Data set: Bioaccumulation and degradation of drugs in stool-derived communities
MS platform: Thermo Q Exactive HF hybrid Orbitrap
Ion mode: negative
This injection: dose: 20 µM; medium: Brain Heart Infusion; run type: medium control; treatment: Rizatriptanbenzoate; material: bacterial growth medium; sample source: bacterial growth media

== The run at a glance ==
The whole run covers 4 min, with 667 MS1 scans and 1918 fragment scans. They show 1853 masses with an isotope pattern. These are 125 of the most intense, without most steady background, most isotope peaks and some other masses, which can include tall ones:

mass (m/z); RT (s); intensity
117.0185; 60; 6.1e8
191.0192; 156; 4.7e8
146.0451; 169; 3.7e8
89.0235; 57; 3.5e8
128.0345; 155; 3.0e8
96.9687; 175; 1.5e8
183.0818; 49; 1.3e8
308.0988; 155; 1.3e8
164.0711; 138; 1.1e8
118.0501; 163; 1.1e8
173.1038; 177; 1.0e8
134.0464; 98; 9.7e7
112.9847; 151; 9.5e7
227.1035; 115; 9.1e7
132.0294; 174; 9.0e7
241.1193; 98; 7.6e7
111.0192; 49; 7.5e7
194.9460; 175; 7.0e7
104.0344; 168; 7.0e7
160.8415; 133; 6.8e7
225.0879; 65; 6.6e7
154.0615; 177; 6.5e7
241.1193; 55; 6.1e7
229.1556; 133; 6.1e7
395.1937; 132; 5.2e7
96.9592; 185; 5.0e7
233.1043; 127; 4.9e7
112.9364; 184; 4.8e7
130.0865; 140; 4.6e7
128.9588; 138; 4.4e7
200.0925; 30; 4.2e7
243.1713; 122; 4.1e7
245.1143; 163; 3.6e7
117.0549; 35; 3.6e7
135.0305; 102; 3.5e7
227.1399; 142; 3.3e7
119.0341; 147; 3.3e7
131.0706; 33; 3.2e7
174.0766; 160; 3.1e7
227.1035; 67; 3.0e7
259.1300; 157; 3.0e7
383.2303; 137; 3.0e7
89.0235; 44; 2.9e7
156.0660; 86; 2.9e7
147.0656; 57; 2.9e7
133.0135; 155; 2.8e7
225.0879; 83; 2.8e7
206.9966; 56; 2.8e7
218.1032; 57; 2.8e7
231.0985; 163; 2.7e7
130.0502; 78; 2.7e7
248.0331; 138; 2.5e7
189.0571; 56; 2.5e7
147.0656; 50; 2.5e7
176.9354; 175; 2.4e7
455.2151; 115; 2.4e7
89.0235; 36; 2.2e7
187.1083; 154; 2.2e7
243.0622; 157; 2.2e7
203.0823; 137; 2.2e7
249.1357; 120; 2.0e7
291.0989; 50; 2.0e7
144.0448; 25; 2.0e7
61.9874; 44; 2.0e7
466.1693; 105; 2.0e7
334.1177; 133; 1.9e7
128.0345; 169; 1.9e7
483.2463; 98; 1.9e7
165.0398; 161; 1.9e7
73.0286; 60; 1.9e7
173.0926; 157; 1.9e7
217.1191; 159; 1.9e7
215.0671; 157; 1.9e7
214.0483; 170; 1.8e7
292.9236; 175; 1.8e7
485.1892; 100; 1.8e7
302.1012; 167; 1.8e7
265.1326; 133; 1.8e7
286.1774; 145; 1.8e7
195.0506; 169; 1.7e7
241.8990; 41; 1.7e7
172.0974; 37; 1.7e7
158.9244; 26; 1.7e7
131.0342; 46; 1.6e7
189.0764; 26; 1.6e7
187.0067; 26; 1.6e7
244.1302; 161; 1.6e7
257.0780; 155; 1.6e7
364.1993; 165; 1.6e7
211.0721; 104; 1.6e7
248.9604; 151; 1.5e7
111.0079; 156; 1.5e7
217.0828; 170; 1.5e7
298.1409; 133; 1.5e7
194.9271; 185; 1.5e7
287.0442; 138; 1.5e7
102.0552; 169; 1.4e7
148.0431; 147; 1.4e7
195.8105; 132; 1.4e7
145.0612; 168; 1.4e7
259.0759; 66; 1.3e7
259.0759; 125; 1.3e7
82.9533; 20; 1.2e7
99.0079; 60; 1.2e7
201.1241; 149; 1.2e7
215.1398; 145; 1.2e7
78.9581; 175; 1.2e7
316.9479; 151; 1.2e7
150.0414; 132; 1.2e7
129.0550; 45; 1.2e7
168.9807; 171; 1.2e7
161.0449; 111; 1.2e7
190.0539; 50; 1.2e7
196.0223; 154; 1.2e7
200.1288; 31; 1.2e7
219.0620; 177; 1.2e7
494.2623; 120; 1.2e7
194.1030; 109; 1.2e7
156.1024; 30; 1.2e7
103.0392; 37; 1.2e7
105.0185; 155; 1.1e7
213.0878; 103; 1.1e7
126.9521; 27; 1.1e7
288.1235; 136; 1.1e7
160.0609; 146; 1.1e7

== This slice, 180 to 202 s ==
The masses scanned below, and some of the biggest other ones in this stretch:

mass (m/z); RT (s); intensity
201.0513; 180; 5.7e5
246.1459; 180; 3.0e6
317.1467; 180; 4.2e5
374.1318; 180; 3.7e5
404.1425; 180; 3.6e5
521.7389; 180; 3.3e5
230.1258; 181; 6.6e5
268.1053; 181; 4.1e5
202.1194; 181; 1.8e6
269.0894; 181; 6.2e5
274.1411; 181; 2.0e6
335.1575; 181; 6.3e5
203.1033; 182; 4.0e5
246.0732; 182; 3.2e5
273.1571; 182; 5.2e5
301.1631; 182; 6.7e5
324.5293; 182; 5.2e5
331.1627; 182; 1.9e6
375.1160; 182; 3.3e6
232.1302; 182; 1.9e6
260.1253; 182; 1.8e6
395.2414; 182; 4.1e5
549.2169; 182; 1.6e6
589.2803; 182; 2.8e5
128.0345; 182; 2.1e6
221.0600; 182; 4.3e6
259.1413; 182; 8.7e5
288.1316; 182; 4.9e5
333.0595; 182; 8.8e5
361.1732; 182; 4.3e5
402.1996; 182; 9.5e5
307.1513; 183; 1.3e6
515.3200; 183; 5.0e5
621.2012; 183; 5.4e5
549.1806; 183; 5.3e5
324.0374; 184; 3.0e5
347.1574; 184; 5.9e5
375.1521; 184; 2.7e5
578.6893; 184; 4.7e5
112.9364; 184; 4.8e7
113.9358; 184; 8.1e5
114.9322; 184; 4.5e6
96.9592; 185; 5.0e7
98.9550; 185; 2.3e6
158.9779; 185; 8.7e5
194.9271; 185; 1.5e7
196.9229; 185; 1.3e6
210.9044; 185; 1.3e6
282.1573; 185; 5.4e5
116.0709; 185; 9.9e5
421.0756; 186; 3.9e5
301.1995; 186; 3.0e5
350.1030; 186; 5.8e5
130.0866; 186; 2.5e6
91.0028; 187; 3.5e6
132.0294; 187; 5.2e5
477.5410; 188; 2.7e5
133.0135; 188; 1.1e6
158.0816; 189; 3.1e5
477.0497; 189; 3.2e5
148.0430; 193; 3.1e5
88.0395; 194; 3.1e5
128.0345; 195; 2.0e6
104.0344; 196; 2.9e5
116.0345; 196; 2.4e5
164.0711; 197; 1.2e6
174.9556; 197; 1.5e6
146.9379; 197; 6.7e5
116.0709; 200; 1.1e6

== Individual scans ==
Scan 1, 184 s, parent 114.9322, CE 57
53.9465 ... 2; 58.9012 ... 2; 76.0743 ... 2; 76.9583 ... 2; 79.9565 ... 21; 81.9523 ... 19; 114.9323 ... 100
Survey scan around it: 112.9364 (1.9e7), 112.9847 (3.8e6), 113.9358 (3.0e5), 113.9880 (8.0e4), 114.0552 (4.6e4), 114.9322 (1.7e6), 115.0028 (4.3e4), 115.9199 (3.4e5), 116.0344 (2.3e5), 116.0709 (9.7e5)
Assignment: Likely inorganic or metal-containing ion.

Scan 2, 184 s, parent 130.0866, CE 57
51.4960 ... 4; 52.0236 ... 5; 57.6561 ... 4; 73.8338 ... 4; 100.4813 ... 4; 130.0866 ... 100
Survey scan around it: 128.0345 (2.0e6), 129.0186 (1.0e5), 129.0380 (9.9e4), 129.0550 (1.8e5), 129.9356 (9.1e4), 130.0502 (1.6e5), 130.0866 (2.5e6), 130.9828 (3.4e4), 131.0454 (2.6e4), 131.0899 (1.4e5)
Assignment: Tentative composition C6H12NO2-. A better scan would help confirm this.

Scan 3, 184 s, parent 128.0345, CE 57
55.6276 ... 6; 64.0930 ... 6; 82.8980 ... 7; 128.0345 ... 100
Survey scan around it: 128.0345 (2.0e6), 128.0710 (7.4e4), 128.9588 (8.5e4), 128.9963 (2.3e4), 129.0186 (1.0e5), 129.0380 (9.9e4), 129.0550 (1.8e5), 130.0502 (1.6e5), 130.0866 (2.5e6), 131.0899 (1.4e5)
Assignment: Tentative composition C5H6NO3-. A better scan would help confirm this.

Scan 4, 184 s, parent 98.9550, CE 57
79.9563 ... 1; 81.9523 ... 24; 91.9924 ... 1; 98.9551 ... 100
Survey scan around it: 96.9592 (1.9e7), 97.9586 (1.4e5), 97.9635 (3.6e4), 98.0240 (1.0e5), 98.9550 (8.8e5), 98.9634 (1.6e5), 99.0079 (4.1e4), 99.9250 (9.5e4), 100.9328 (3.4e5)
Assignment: Likely inorganic or metal-containing ion. A better scan would help confirm this.

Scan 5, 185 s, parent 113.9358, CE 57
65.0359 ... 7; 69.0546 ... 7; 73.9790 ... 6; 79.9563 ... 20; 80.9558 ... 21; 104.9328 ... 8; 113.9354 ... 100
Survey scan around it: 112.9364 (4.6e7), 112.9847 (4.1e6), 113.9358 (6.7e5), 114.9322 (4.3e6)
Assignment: Likely inorganic or metal-containing ion.

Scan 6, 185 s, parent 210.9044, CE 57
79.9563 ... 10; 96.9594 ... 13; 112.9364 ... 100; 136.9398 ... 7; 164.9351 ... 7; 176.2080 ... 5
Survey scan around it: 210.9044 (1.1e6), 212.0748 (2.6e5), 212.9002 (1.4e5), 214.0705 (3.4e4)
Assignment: Likely inorganic or metal-containing ion.

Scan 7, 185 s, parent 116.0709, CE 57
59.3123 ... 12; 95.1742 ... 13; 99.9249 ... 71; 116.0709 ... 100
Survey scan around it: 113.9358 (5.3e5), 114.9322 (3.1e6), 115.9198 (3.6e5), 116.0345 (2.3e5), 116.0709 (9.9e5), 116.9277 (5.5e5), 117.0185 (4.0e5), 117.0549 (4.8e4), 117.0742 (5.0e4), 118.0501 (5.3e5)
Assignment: Tentative composition C5H10NO2-. A better scan would help confirm this.

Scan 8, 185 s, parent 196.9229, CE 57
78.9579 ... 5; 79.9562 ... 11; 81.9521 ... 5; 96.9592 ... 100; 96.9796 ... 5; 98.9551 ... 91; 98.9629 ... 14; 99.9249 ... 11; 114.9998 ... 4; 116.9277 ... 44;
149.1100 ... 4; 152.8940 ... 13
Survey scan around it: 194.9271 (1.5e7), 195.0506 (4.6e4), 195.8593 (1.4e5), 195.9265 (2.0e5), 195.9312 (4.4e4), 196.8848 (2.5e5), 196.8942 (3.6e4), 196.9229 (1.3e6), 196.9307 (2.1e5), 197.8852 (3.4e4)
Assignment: Likely inorganic or metal-containing ion.

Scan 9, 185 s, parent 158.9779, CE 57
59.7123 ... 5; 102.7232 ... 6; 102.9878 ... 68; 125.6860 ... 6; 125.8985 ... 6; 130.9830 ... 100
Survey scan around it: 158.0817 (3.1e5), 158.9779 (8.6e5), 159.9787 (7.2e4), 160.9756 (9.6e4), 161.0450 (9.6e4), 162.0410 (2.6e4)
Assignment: Likely magnesium adduct ion: MgC3H3O6-. A better scan would help confirm this.

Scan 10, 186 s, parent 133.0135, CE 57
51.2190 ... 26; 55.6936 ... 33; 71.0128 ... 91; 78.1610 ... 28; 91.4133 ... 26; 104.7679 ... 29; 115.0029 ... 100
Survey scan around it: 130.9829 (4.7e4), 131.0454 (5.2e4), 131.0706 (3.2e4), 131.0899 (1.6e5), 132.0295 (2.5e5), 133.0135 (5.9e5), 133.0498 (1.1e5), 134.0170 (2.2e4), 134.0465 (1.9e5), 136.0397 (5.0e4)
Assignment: Ion formula C4H5O5-; adduct and structure open.
Peaks: m/z 71.0128 C3H3O2- (CH2O3 lost); m/z 115.0029 C4H3O4- (H2O lost)

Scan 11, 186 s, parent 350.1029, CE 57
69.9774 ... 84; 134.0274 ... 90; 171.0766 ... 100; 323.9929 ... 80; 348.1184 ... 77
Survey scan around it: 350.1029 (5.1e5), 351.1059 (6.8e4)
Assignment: Tentative composition C20H16NO5-. A better scan would help confirm this. Some main peaks are unassigned, so the spectrum may be mixed.

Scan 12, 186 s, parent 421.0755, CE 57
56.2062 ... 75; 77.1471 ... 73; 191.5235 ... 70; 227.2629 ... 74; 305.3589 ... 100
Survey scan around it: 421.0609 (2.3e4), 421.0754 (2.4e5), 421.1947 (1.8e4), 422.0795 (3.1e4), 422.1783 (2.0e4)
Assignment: Tentative composition C12H22O14P-. A better scan would help confirm this. Some main peaks are unassigned, so the spectrum may be mixed.

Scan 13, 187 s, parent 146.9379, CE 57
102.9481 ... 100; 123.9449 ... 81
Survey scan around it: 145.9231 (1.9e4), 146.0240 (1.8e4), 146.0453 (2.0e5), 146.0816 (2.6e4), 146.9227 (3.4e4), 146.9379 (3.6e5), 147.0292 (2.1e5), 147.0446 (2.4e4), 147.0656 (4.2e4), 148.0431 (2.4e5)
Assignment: Likely iron adduct ion: FeC2H3O4-. A better scan would help confirm this.

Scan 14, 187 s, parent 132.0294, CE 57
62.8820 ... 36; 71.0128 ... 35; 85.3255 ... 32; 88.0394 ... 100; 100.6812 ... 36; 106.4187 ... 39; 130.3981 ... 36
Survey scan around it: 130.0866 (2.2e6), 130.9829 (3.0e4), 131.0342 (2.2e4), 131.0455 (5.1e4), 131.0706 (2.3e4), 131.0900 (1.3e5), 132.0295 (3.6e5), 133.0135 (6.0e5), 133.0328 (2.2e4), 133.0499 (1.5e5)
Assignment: Ion formula C4H6NO4-; adduct and structure open. A better scan would help confirm this. Some main peaks are unassigned, so the spectrum may be mixed.

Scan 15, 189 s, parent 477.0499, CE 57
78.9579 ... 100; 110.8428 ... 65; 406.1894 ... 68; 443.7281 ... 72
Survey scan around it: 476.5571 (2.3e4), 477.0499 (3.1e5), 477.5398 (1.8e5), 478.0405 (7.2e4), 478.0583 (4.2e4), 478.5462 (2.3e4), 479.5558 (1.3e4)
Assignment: Likely inorganic or metal-containing ion.

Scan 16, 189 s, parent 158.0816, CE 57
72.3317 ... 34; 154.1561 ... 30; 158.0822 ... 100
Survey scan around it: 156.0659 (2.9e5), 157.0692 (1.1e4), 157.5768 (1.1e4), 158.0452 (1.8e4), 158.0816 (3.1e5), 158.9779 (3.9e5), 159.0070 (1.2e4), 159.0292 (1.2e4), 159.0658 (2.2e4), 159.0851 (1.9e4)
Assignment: Tentative composition C7H12NO3-. A better scan would help confirm this.

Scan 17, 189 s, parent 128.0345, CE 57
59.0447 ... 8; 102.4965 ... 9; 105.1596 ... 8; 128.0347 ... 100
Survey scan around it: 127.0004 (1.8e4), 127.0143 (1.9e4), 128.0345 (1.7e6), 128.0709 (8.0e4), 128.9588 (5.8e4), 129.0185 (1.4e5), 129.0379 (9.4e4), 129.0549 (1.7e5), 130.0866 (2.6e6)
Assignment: Tentative composition C5H6NO3-. A better scan would help confirm this.

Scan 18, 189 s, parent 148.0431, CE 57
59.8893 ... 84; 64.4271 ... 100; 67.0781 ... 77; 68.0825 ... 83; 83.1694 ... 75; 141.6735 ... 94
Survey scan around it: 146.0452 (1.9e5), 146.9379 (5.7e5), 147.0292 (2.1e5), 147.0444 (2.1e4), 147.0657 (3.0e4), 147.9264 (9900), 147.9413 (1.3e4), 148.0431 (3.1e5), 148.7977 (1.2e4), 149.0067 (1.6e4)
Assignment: Tentative composition C5H10NO2S-. Some main peaks are unassigned, so the spectrum may be mixed.

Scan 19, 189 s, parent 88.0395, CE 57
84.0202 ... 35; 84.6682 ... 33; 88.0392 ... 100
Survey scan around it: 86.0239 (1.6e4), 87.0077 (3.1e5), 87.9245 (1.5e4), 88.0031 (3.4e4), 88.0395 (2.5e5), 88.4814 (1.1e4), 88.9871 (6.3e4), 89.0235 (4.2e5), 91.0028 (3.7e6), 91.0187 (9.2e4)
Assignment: Tentative composition C3H6NO2-. May be an in-source fragment.

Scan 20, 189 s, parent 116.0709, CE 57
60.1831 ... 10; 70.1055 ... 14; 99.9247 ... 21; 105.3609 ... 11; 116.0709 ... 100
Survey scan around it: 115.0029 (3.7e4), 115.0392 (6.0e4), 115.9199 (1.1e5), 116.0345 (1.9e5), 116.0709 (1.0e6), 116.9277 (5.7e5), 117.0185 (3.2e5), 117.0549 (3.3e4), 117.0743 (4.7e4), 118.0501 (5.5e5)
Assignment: Ion formula C5H10NO2-; adduct and structure open. A better scan would help confirm this.

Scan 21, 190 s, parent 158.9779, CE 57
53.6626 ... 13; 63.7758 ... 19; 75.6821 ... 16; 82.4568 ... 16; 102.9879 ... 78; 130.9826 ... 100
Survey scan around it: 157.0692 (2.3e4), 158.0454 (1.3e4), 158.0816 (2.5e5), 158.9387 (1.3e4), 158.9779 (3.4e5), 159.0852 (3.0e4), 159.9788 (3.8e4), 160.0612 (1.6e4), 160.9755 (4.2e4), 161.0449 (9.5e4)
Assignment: Likely magnesium adduct ion: MgC3H3O6-. A better scan would help confirm this.

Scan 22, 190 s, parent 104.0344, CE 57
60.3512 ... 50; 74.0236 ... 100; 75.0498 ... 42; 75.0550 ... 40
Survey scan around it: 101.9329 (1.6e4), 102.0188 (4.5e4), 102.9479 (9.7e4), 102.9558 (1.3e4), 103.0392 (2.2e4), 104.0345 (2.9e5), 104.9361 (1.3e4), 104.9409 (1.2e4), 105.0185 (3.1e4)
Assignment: Tentative composition C3H6NO3-. Some main peaks are unassigned, so the spectrum may be mixed.

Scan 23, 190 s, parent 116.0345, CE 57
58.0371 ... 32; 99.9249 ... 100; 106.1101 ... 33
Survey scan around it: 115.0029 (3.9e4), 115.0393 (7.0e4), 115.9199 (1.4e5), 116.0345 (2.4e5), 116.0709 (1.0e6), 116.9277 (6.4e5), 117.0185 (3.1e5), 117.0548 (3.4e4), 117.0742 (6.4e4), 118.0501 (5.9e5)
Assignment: Tentative composition C4H6NO3-. The spectrum may be mixed.

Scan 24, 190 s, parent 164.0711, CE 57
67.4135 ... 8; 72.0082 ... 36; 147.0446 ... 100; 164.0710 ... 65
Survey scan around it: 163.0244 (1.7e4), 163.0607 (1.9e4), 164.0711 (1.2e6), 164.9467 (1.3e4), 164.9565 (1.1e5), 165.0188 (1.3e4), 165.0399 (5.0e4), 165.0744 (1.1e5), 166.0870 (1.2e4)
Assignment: [M-H]- of C9H11NO2: Phenylalanine, NC(Cc1ccccc1)C(=O)O. Class: Carboxylic acids and derivatives.
Candidates for C9H11NO2 [M-H]-, with the chance of each: 0.97 Phenylalanine, NC(Cc1ccccc1)C(=O)O; 0.03 other
Peaks: m/z 72.0082 C2H2NO2- (C7H8 lost); m/z 147.0446 C9H7O2- (NH3 lost); m/z 164.0710 C9H10NO2- (precursor)

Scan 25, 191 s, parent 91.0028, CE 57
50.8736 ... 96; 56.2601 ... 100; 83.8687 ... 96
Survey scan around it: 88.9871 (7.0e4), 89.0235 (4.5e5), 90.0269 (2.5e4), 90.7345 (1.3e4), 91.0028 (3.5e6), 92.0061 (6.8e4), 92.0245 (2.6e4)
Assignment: Tentative composition C2H3O4-. May be an in-source fragment. Some main peaks are unassigned, so the spectrum may be mixed.

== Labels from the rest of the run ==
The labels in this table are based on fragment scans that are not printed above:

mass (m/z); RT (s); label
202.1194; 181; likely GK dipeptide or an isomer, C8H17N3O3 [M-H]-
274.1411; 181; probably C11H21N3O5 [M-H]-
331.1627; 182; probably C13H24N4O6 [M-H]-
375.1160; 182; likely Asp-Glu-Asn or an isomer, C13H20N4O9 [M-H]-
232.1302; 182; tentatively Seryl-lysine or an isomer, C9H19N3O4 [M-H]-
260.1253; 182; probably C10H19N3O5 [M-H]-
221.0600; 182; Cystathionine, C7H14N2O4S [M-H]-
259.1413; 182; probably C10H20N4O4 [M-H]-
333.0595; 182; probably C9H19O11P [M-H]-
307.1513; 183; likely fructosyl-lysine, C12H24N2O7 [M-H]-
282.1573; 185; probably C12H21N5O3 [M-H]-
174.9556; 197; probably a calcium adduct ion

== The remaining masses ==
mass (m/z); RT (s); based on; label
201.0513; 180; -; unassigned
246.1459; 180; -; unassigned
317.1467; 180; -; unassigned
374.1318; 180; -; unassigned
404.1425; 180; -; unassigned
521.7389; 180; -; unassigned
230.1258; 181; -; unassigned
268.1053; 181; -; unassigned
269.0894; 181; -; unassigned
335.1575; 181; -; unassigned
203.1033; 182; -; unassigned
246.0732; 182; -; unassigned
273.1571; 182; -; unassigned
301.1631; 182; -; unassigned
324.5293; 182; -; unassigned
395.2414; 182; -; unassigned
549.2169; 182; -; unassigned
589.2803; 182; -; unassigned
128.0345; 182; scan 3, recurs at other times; tentatively C5H6NO3- (perhaps background, or a peak's tail)
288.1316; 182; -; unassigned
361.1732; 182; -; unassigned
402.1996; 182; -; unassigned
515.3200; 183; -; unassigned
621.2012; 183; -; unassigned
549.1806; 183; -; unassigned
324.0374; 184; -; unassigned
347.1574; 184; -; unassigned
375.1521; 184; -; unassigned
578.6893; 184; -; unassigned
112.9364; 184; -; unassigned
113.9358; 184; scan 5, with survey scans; probably an isotope peak of 112.9364
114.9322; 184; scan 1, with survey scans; probably an isotope peak of 112.9364
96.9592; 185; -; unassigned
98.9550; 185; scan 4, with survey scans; probably an isotope peak of 96.9592
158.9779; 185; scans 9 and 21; probably a magnesium adduct ion
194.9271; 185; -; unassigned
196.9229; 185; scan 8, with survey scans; probably an isotope peak of 194.9271
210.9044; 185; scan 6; probably an inorganic or metal-containing ion
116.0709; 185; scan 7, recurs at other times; tentatively C5H10NO2- (perhaps background, or a peak's tail)
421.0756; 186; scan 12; tentatively C12H22O14P- (the spectrum may be mixed)
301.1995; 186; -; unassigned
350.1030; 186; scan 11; tentatively C20H16NO5- (the spectrum may be mixed)
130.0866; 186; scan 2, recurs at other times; tentatively C6H12NO2- (perhaps background, or a peak's tail)
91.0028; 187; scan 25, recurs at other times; tentatively C2H3O4- (the spectrum may be mixed) (perhaps background, or a peak's tail)
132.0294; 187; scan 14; probably C4H6NO4- (the spectrum may be mixed)
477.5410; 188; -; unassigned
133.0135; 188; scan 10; C4H5O5-
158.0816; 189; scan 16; tentatively C7H12NO3-
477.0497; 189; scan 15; probably an inorganic or metal-containing ion
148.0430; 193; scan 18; tentatively C5H10NO2S- (the spectrum may be mixed)
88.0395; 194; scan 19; tentatively C3H6NO2-
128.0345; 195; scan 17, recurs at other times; tentatively C5H6NO3- (perhaps background, or a peak's tail)
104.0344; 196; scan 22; tentatively C3H6NO3- (the spectrum may be mixed)
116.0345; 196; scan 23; tentatively C4H6NO3- (the spectrum may be mixed)
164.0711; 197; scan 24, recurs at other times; Phenylalanine, C9H11NO2 [M-H]- (perhaps background, or a peak's tail)
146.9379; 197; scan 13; probably an iron adduct ion
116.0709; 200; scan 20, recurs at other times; probably C5H10NO2- (perhaps background, or a peak's tail)